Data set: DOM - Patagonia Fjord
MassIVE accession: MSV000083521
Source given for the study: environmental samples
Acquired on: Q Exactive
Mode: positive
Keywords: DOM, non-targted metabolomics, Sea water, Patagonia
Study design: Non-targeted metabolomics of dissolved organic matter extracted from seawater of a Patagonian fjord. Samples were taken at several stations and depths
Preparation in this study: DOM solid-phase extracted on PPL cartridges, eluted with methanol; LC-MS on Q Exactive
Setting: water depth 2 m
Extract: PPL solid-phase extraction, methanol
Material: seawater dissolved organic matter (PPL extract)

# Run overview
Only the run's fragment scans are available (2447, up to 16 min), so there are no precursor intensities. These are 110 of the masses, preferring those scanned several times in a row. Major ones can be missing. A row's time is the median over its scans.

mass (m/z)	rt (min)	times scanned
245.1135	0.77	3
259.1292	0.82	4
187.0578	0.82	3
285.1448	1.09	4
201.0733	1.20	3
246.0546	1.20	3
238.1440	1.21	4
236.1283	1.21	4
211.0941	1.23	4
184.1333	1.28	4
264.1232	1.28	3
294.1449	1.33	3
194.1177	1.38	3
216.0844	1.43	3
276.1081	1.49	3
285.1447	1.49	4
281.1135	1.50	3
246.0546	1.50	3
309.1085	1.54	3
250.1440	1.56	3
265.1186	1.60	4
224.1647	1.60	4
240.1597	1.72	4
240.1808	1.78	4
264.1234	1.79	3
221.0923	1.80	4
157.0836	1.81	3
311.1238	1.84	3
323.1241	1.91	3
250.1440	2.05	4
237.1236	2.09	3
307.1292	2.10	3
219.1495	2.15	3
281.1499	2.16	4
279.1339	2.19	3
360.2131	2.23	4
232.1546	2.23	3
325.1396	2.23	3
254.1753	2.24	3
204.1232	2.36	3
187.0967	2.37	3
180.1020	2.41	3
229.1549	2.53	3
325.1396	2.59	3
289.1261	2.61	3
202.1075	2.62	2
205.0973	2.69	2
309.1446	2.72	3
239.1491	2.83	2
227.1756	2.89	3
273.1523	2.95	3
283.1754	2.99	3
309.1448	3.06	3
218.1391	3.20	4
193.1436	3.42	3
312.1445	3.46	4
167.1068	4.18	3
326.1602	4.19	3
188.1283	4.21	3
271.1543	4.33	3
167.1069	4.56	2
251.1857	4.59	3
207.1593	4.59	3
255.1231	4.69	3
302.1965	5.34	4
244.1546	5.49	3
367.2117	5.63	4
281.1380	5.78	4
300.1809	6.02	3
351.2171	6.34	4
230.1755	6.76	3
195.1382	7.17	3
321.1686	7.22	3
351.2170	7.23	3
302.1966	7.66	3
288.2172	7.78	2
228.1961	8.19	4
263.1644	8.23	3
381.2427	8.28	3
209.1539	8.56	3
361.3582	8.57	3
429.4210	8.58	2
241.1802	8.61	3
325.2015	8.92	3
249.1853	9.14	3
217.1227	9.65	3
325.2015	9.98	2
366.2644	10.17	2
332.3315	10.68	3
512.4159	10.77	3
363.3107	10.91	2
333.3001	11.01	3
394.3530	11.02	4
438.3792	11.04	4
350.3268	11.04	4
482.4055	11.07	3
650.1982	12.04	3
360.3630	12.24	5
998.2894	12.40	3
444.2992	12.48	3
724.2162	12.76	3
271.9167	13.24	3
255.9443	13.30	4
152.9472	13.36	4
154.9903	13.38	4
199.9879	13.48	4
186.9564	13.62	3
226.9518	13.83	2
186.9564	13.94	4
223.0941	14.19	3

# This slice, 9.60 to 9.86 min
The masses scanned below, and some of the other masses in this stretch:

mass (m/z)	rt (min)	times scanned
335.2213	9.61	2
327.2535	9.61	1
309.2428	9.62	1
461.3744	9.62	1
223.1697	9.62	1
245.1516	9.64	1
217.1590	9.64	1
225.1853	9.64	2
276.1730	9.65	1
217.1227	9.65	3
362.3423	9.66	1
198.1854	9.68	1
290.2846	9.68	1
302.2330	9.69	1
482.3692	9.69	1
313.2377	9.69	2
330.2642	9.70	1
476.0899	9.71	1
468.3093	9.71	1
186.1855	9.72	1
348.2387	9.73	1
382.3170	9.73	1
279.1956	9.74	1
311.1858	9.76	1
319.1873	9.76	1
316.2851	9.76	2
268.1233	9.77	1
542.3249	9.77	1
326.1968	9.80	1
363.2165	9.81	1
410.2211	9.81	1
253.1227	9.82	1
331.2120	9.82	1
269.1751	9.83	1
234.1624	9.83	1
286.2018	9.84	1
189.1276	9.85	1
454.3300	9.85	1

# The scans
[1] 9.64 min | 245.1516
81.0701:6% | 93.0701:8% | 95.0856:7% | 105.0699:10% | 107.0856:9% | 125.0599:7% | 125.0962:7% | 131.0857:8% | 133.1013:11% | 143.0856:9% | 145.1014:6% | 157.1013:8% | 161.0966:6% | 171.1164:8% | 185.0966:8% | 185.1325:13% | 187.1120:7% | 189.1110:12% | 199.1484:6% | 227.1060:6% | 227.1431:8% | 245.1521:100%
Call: Composition C14H22NaO2+; not identified further. Another ion of the same compound would help confirm this.
Fragment ions: 245.1521 = precursor; 185.1325 = C14H17+; 171.1164 = C13H15+; 161.0966 = C11H13O+; 157.1013 = C12H13+; 145.1014 = C11H13+; 143.0856 = C11H11+; 131.0857 = C10H11+; 125.0962 = C8H13O+; 125.0599 = C7H9O2+; 107.0856 = C8H11+; 105.0699 = C8H9+; 95.0856 = C7H11+; 93.0701 = C7H9+; 81.0701 = C6H9+

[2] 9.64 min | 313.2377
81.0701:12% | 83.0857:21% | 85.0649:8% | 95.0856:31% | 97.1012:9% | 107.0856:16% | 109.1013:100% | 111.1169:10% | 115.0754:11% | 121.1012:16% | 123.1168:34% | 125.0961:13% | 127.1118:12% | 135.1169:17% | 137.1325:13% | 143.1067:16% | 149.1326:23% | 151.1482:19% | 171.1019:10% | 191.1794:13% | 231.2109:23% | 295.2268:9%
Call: Composition C18H33O4+; not identified further.
Fragment ions: 295.2268 = C18H31O3+ loss of H2O; 231.2109 = C17H27+; 191.1794 = C14H23+; 171.1019 = C9H15O3+; 151.1482 = C11H19+; 149.1326 = C11H17+; 143.1067 = C8H15O2+; 137.1325 = C10H17+; 135.1169 = C10H15+; 127.1118 = C8H15O+; 125.0961 = C8H13O+; 123.1168 = C9H15+; 115.0754 = C6H11O2+; 111.1169 = C8H15+; 109.1013 = C8H13+; 107.0856 = C8H11+; 97.1012 = C7H13+; 95.0856 = C7H11+; 85.0649 = C5H9O+; 83.0857 = C6H11+; 81.0701 = C6H9+

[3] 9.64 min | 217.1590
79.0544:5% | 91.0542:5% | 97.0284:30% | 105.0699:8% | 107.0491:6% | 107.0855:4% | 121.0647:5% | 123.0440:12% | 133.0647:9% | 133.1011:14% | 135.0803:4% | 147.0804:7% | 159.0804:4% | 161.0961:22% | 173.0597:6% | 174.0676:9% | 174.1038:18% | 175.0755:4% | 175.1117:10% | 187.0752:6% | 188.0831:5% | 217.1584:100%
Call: Composition C15H21O+; not identified further.
Fragment ions: 217.1584 = precursor; 175.1117 = C12H15O+ loss of C3H6; 174.1038 = C12H14O+•; 161.0961 = C11H13O+ loss of C4H8; 159.0804 = C11H11O+ loss of C4H10; 147.0804 = C10H11O+ loss of C5H10; 135.0803 = C9H11O+ loss of C6H10; 133.0647 = C9H9O+ loss of C6H12; 121.0647 = C8H9O+ loss of C7H12; 107.0855 = C8H11+; 107.0491 = C7H7O+; 105.0699 = C8H9+; 91.0542 = C7H7+; 79.0544 = C6H7+

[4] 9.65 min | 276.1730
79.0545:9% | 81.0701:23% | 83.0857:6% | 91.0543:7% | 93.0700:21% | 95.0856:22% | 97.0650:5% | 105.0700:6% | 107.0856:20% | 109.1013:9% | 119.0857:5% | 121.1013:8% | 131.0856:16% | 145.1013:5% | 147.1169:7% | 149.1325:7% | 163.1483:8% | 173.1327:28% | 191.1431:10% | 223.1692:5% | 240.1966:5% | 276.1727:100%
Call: Precursor loses HCl to 240.1966. By mass alone: 173.1327 C13H17+, 149.1325 C11H17+, 147.1169 C11H15+, 145.1013 C11H13+, 131.0856 C10H11+, 119.0857 C9H11+, 109.1013 C8H13+, 107.0856 C8H11+, 105.0700 C8H9+, 97.0650 C6H9O+, 95.0856 C7H11+, 93.0700 C7H9+, 91.0543 C7H7+, 83.0857 C6H11+, 81.0701 C6H9+, 79.0545 C6H7+. Commonly read as 91.0543 (benzyl or tropylium), though other structures fit. Formula: undetermined. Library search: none.

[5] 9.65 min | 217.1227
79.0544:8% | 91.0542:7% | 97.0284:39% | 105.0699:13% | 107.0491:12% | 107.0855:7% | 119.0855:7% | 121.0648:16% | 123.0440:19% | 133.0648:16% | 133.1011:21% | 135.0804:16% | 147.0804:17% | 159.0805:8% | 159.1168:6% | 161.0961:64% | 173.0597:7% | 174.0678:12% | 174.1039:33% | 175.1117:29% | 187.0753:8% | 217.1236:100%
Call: Composition C14H17O2+; not identified further.
Fragment ions: 217.1236 = precursor; 187.0753 = C12H11O2+ loss of C2H6; 175.1117 = C12H15O+ loss of C2H2O; 174.1039 = C12H14O+•; 174.0678 = C11H10O2+•; 173.0597 = C11H9O2+ loss of C3H8; 161.0961 = C11H13O+ loss of C3H4O; 159.1168 = C12H15+ loss of C2H2O2; 159.0805 = C11H11O+ loss of C3H6O; 147.0804 = C10H11O+ loss of C4H6O; 135.0804 = C9H11O+ loss of C5H6O; 133.0648 = C9H9O+ loss of C5H8O; 123.0440 = C7H7O2+ loss of C7H10; 121.0648 = C8H9O+ loss of C6H8O; 119.0855 = C9H11+ loss of C5H6O2; 107.0855 = C8H11+; 107.0491 = C7H7O+; 105.0699 = C8H9+; 97.0284 = C5H5O2+; 91.0542 = C7H7+; 79.0544 = C6H7+

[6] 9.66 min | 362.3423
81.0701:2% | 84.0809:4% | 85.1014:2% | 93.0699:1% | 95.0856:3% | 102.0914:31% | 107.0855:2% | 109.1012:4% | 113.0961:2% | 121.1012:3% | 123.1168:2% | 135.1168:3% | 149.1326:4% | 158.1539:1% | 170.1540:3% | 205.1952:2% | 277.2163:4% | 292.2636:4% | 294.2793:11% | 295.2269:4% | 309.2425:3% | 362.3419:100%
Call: Likely formula C24H43NO ([M+H]+, ion C24H44NO+).
Fragment ions: 362.3419 = precursor; 294.2793 = C19H36NO+ loss of C5H8; 292.2636 = C19H34NO+ loss of C5H10; 205.1952 = C15H25+; 170.1540 = C10H20NO+; 149.1326 = C11H17+; 135.1168 = C10H15+; 123.1168 = C9H15+; 113.0961 = C7H13O+; 109.1012 = C8H13+; 107.0855 = C8H11+; 102.0914 = C5H12NO+; 95.0856 = C7H11+; 85.1014 = C6H13+; 84.0809 = C5H10N+; 81.0701 = C6H9+

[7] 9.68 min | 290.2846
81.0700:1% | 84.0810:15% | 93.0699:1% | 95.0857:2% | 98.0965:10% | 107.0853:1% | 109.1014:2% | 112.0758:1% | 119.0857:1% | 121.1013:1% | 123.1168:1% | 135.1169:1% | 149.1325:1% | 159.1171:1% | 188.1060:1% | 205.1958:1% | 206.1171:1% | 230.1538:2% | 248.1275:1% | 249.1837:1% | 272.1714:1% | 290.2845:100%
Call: Composition C20H36N+; not identified further.
Fragment ions: 290.2845 = precursor; 205.1958 = C15H25+ loss of C5H11N; 159.1171 = C12H15+; 149.1325 = C11H17+; 135.1169 = C10H15+; 123.1168 = C9H15+; 119.0857 = C9H11+; 109.1014 = C8H13+; 107.0853 = C8H11+; 98.0965 = C6H12N+; 95.0857 = C7H11+; 93.0699 = C7H9+; 84.0810 = C5H10N+; 81.0700 = C6H9+

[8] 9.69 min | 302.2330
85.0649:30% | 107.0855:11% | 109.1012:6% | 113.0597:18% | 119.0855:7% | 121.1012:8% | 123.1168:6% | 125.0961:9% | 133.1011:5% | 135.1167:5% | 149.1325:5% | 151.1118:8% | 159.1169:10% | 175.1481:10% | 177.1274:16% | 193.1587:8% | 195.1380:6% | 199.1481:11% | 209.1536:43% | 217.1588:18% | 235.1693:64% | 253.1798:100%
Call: Likely formula C16H28O4 ([M+NH4]+, ion C16H32NO4+).
Fragment ions: 253.1798 = C15H25O3+; 235.1693 = C15H23O2+; 217.1588 = C15H21O+; 209.1536 = C13H21O2+; 199.1481 = C15H19+; 193.1587 = C13H21O+; 175.1481 = C13H19+; 159.1169 = C12H15+; 151.1118 = C10H15O+; 149.1325 = C11H17+; 135.1167 = C10H15+; 125.0961 = C8H13O+; 123.1168 = C9H15+; 119.0855 = C9H11+; 113.0597 = C6H9O2+; 109.1012 = C8H13+; 107.0855 = C8H11+; 85.0649 = C5H9O+

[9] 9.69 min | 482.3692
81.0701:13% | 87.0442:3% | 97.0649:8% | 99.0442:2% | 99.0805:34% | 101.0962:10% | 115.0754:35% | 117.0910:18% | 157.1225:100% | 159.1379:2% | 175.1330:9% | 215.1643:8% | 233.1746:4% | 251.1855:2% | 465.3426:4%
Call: Likely formula C24H48O8 ([M+NH4]+, ion C24H52NO8+).
Fragment ions: 465.3426 = C24H49O8+ loss of NH3; 215.1643 = C12H23O3+; 175.1330 = C9H19O3+; 157.1225 = C9H17O2+; 117.0910 = C6H13O2+; 115.0754 = C6H11O2+; 101.0962 = C6H13O+; 99.0805 = C6H11O+; 97.0649 = C6H9O+; 81.0701 = C6H9+
Possible structures for C24H48O8 [M+NH4]+ (probability): C=CCOCC(C)OCC(C)OCC(C)OCC(C)OCC(C)OCC(C)OCC(C)O (in silico) 0.16; 1,5,9,13,17,21,25,29-octaoxacyclodotriacontane, C1COCCCOCCCOCCCOCCCOCCCOCCCOCCCOC1 0.05; CCC(C)(C)C(=O)OCCCOCCCOCCCOCCCOCCCOCCCO 0.05; other 0.74

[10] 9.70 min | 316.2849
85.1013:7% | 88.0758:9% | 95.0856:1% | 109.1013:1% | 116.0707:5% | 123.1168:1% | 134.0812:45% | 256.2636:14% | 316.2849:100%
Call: Composition C18H38NO3+; not identified further.
Fragment ions: 316.2849 = precursor; 256.2636 = C16H34NO+ loss of C2H4O2; 134.0812 = C5H12NO3+; 116.0707 = C5H10NO2+; 88.0758 = C4H10NO+; 85.1013 = C6H13+

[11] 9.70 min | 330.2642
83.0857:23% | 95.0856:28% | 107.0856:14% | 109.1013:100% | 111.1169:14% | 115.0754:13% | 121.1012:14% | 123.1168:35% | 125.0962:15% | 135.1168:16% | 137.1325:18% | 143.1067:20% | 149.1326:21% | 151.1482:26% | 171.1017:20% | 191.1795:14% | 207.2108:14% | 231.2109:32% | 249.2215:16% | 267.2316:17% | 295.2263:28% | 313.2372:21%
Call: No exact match. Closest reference: Nephrosteranic acid, CCCCCCCCCCCC1OC(=O)C(C)C1C(=O)O ([M+NH4]+ 316.2482), shifted by +14.0157 (+CH2). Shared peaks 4, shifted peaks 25. Likely C18H32O4, observed as [M+NH4]+. The link is tentative.
Fragment ions: 313.2372 = C18H33O4+ loss of NH3; 295.2263 = C18H31O3+ loss of H2O + NH3; 267.2316 = C17H31O2+ loss of CH5NO2; 249.2215 = C17H29O+; 231.2109 = C17H27+; 207.2108 = C15H27+; 151.1482 = C11H19+; 149.1326 = C11H17+; 137.1325 = C10H17+; 135.1168 = C10H15+; 123.1168 = C9H15+; 111.1169 = C8H15+; 109.1013 = C8H13+; 107.0856 = C8H11+; 95.0856 = C7H11+; 83.0857 = C6H11+

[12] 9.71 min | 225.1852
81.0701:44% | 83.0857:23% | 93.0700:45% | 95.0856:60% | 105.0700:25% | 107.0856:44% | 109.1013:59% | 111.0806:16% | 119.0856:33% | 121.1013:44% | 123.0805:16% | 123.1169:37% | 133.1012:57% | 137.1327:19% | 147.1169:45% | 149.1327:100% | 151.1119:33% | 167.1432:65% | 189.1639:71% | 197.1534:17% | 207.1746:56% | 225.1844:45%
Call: Composition C14H25O2+; not identified further.
Fragment ions: 225.1844 = precursor; 207.1746 = C14H23O+ loss of H2O; 197.1534 = C12H21O2+ loss of C2H4; 189.1639 = C14H21+ loss of 2 H2O; 167.1432 = C11H19O+ loss of C3H6O; 151.1119 = C10H15O+ loss of C4H10O; 149.1327 = C11H17+ loss of C3H8O2; 147.1169 = C11H15+; 137.1327 = C10H17+ loss of C4H8O2; 123.1169 = C9H15+; 119.0856 = C9H11+; 111.0806 = C7H11O+; 109.1013 = C8H13+; 107.0856 = C8H11+; 105.0700 = C8H9+; 95.0856 = C7H11+; 93.0700 = C7H9+; 83.0857 = C6H11+; 81.0701 = C6H9+

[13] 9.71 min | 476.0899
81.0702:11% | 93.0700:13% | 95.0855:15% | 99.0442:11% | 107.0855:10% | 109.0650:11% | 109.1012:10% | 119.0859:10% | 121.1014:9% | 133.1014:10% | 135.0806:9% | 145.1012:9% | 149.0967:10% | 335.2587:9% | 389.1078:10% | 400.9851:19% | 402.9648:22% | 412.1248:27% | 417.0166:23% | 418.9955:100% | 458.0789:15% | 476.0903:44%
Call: Precursor loses H2O to 458.0789, C3H9N to 417.0166. By mass alone: 145.1012 C11H13+, 135.0806 C9H11O+, 119.0859 C9H11+, 109.1012 C8H13+, 109.0650 C7H9O+, 107.0855 C8H11+, 99.0442 C5H7O2+, 95.0855 C7H11+, 93.0700 C7H9+, 81.0702 C6H9+. Formula: undetermined. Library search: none.

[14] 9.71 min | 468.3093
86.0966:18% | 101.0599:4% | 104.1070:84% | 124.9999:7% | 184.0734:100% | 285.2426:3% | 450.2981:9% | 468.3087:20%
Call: lysophosphatidylcholine; LPC 14:0; C22H46NO7P; [M+H]+. The spectrum gives chain length, not branching or attachment site.
Fragment ions: 468.3087 = precursor; 450.2981 = C22H45NO6P+ loss of H2O; 184.0734 = C5H15NO4P+; 124.9999 = C2H6O4P+; 104.1070 = C5H14NO+; 101.0599 = C5H9O2+; 86.0966 = C5H12N+

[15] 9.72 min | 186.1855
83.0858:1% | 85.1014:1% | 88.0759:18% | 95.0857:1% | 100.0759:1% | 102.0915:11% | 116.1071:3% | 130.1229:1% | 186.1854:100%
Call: Likely formula C11H23NO ([M+H]+, ion C11H24NO+).
Fragment ions: 186.1854 = precursor; 130.1229 = C7H16NO+ loss of C4H8; 116.1071 = C6H14NO+ loss of C5H10; 102.0915 = C5H12NO+ loss of C6H12; 100.0759 = C5H10NO+ loss of C6H14; 88.0759 = C4H10NO+ loss of C7H14; 85.1014 = C6H13+; 83.0858 = C6H11+
Possible structures for C11H23NO [M+H]+ (probability): undecanamide, CCCCCCCCCCC(N)=O 0.49; other 0.51

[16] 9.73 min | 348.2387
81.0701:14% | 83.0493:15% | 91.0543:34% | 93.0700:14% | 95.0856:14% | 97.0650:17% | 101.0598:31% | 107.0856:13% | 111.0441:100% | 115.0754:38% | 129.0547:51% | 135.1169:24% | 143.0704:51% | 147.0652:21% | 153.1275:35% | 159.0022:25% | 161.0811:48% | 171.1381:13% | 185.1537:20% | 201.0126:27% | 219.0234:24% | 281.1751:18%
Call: Likely formula C17H30O6 ([M+NH4]+, ion C17H34NO6+).
Fragment ions: 281.1751 = C16H25O4+; 185.1537 = C11H21O2+; 171.1381 = C10H19O2+; 161.0811 = C7H13O4+; 153.1275 = C10H17O+; 147.0652 = C6H11O4+; 143.0704 = C7H11O3+; 135.1169 = C10H15+; 129.0547 = C6H9O3+; 115.0754 = C6H11O2+; 111.0441 = C6H7O2+; 107.0856 = C8H11+; 101.0598 = C5H9O2+; 97.0650 = C6H9O+; 95.0856 = C7H11+; 93.0700 = C7H9+; 91.0543 = C7H7+; 83.0493 = C5H7O+; 81.0701 = C6H9+

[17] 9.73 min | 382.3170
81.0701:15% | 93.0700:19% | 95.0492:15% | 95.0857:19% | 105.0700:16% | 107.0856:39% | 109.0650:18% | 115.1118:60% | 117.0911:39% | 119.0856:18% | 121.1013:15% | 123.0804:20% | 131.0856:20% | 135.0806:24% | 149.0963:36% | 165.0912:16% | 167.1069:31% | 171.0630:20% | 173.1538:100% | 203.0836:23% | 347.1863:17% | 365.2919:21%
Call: Likely formula C19H40O6 ([M+NH4]+, ion C19H44NO6+).
Fragment ions: 173.1538 = C10H21O2+; 167.1069 = C10H15O2+; 165.0912 = C10H13O2+; 149.0963 = C10H13O+; 135.0806 = C9H11O+; 131.0856 = C10H11+; 119.0856 = C9H11+; 117.0911 = C6H13O2+; 115.1118 = C7H15O+; 109.0650 = C7H9O+; 107.0856 = C8H11+; 105.0700 = C8H9+; 95.0857 = C7H11+; 95.0492 = C6H7O+; 93.0700 = C7H9+; 81.0701 = C6H9+
Possible structures for C19H40O6 [M+NH4]+ (probability): 5,8,11,14-tetramethyl-4,7,10,13,16-pentaoxaicosan-2-ol, CCCCOCC(C)OCC(C)OCC(C)OCC(C)OCC(C)O 0.07; CCCCOC(C)COC(C)COC(C)COC(C)COC(C)CO 0.04; other 0.89

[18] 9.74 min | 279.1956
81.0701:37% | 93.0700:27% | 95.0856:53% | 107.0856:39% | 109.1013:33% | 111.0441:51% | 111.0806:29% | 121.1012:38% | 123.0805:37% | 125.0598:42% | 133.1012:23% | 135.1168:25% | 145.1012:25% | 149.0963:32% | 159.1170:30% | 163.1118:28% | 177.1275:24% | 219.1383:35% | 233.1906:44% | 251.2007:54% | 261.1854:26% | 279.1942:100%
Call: Composition C17H27O3+; not identified further.
Fragment ions: 279.1942 = precursor; 261.1854 = C17H25O2+ loss of H2O; 251.2007 = C16H27O2+ loss of CO; 233.1906 = C16H25O+ loss of CH2O2; 219.1383 = C14H19O2+ loss of C3H8O; 177.1275 = C12H17O+; 163.1118 = C11H15O+; 159.1170 = C12H15+; 149.0963 = C10H13O+; 145.1012 = C11H13+; 135.1168 = C10H15+; 125.0598 = C7H9O2+; 111.0806 = C7H11O+; 111.0441 = C6H7O2+; 109.1013 = C8H13+; 107.0856 = C8H11+; 95.0856 = C7H11+; 93.0700 = C7H9+; 81.0701 = C6H9+

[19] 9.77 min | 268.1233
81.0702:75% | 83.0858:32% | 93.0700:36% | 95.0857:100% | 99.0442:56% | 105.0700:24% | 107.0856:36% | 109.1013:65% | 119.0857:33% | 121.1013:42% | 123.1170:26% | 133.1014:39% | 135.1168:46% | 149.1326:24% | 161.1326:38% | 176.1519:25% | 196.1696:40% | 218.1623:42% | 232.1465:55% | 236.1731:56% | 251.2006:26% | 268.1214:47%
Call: Precursor loses HCl to 232.1465. By mass alone: 119.0857 C9H11+, 83.0858 C6H11+, 81.0702 C6H9+. Formula: undetermined. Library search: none.

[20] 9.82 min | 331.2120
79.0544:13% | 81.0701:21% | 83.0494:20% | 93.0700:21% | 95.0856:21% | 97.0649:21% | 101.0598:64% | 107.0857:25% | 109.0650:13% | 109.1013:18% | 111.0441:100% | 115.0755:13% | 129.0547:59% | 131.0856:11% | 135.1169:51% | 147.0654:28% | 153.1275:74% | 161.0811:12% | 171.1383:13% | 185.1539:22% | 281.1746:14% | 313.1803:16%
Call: Likely formula C17H30O6 ([M+H]+, ion C17H31O6+).
Fragment ions: 281.1746 = C16H25O4+; 185.1539 = C11H21O2+; 171.1383 = C10H19O2+; 161.0811 = C7H13O4+; 153.1275 = C10H17O+; 147.0654 = C6H11O4+; 135.1169 = C10H15+; 131.0856 = C10H11+; 129.0547 = C6H9O3+; 115.0755 = C6H11O2+; 111.0441 = C6H7O2+; 109.1013 = C8H13+; 109.0650 = C7H9O+; 107.0857 = C8H11+; 101.0598 = C5H9O2+; 97.0649 = C6H9O+; 95.0856 = C7H11+; 93.0700 = C7H9+; 83.0494 = C5H7O+; 81.0701 = C6H9+; 79.0544 = C6H7+

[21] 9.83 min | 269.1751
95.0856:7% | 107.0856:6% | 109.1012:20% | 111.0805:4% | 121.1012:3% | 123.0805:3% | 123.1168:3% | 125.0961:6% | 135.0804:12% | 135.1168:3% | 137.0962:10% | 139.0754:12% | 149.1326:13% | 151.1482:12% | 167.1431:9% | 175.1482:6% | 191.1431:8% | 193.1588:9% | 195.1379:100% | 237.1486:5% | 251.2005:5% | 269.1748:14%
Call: Likely formula C15H24O4 ([M+H]+, ion C15H25O4+).
Fragment ions: 269.1748 = precursor; 237.1486 = C14H21O3+ loss of CH4O; 195.1379 = C12H19O2+ loss of C3H6O2; 193.1588 = C13H21O+ loss of C2H4O3; 191.1431 = C13H19O+ loss of C2H6O3; 175.1482 = C13H19+ loss of C2H6O4; 167.1431 = C11H19O+; 151.1482 = C11H19+; 149.1326 = C11H17+; 139.0754 = C8H11O2+; 137.0962 = C9H13O+; 135.0804 = C9H11O+; 125.0961 = C8H13O+; 111.0805 = C7H11O+; 109.1012 = C8H13+; 107.0856 = C8H11+; 95.0856 = C7H11+

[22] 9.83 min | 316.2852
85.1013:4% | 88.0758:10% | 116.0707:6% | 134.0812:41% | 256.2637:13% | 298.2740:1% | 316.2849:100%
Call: Likely formula C18H37NO3 ([M+H]+, ion C18H38NO3+).
Fragment ions: 316.2849 = precursor; 256.2637 = C16H34NO+ loss of C2H4O2; 134.0812 = C5H12NO3+; 116.0707 = C5H10NO2+; 88.0758 = C4H10NO+; 85.1013 = C6H13+

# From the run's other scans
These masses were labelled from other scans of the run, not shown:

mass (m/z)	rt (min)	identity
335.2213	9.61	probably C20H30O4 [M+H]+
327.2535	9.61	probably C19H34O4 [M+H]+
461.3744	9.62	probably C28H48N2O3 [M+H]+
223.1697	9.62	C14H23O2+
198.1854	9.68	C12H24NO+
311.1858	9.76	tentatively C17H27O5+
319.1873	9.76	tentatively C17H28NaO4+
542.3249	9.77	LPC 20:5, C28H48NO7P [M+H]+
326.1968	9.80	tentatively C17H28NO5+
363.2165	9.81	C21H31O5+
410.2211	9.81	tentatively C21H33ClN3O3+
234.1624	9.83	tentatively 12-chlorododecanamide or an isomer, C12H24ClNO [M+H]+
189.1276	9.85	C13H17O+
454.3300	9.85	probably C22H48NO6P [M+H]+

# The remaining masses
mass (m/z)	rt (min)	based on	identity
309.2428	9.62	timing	probably [M+H-H2O]+ of the molecule that gives 327.2535 (C19H34O4)
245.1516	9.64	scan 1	probably C14H22NaO2+
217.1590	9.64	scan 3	C15H21O+
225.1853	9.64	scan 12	C14H25O2+
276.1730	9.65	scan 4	unknown
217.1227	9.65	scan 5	C14H17O2+
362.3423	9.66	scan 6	probably C24H43NO [M+H]+
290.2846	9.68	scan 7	C20H36N+
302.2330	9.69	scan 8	probably C16H28O4 [M+NH4]+
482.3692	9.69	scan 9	probably C24H48O8 [M+NH4]+
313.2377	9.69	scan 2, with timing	probably [M+H]+ of the molecule that gives 330.2642 (C18H32O4)
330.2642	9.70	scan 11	probably C18H32O4 [M+NH4]+
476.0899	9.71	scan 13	unknown
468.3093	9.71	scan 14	LPC 14:0, C22H46NO7P [M+H]+
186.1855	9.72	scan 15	probably C11H23NO [M+H]+
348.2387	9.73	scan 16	probably C17H30O6 [M+NH4]+
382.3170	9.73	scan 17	probably C19H40O6 [M+NH4]+
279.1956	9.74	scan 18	C17H27O3+
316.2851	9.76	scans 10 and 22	probably C18H37NO3 [M+H]+
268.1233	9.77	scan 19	unknown
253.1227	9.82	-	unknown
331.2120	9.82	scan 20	probably C17H30O6 [M+H]+
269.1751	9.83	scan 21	probably C15H24O4 [M+H]+
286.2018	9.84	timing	probably [M+NH4]+ of the molecule that gives 269.1751 (C15H24O4)

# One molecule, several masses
- At 9.61 min, 2 masses probably come from one molecule, C19H34O4: 327.2535 [M+H]+ and 309.2428 [M+H-H2O]+.
- At 9.70 min, 2 masses probably come from one molecule, C18H32O4: 330.2642 [M+NH4]+ and 313.2377 [M+H]+.
- At 9.83 min, 2 masses probably come from one molecule, C15H24O4: 269.1751 [M+H]+ and 286.2018 [M+NH4]+.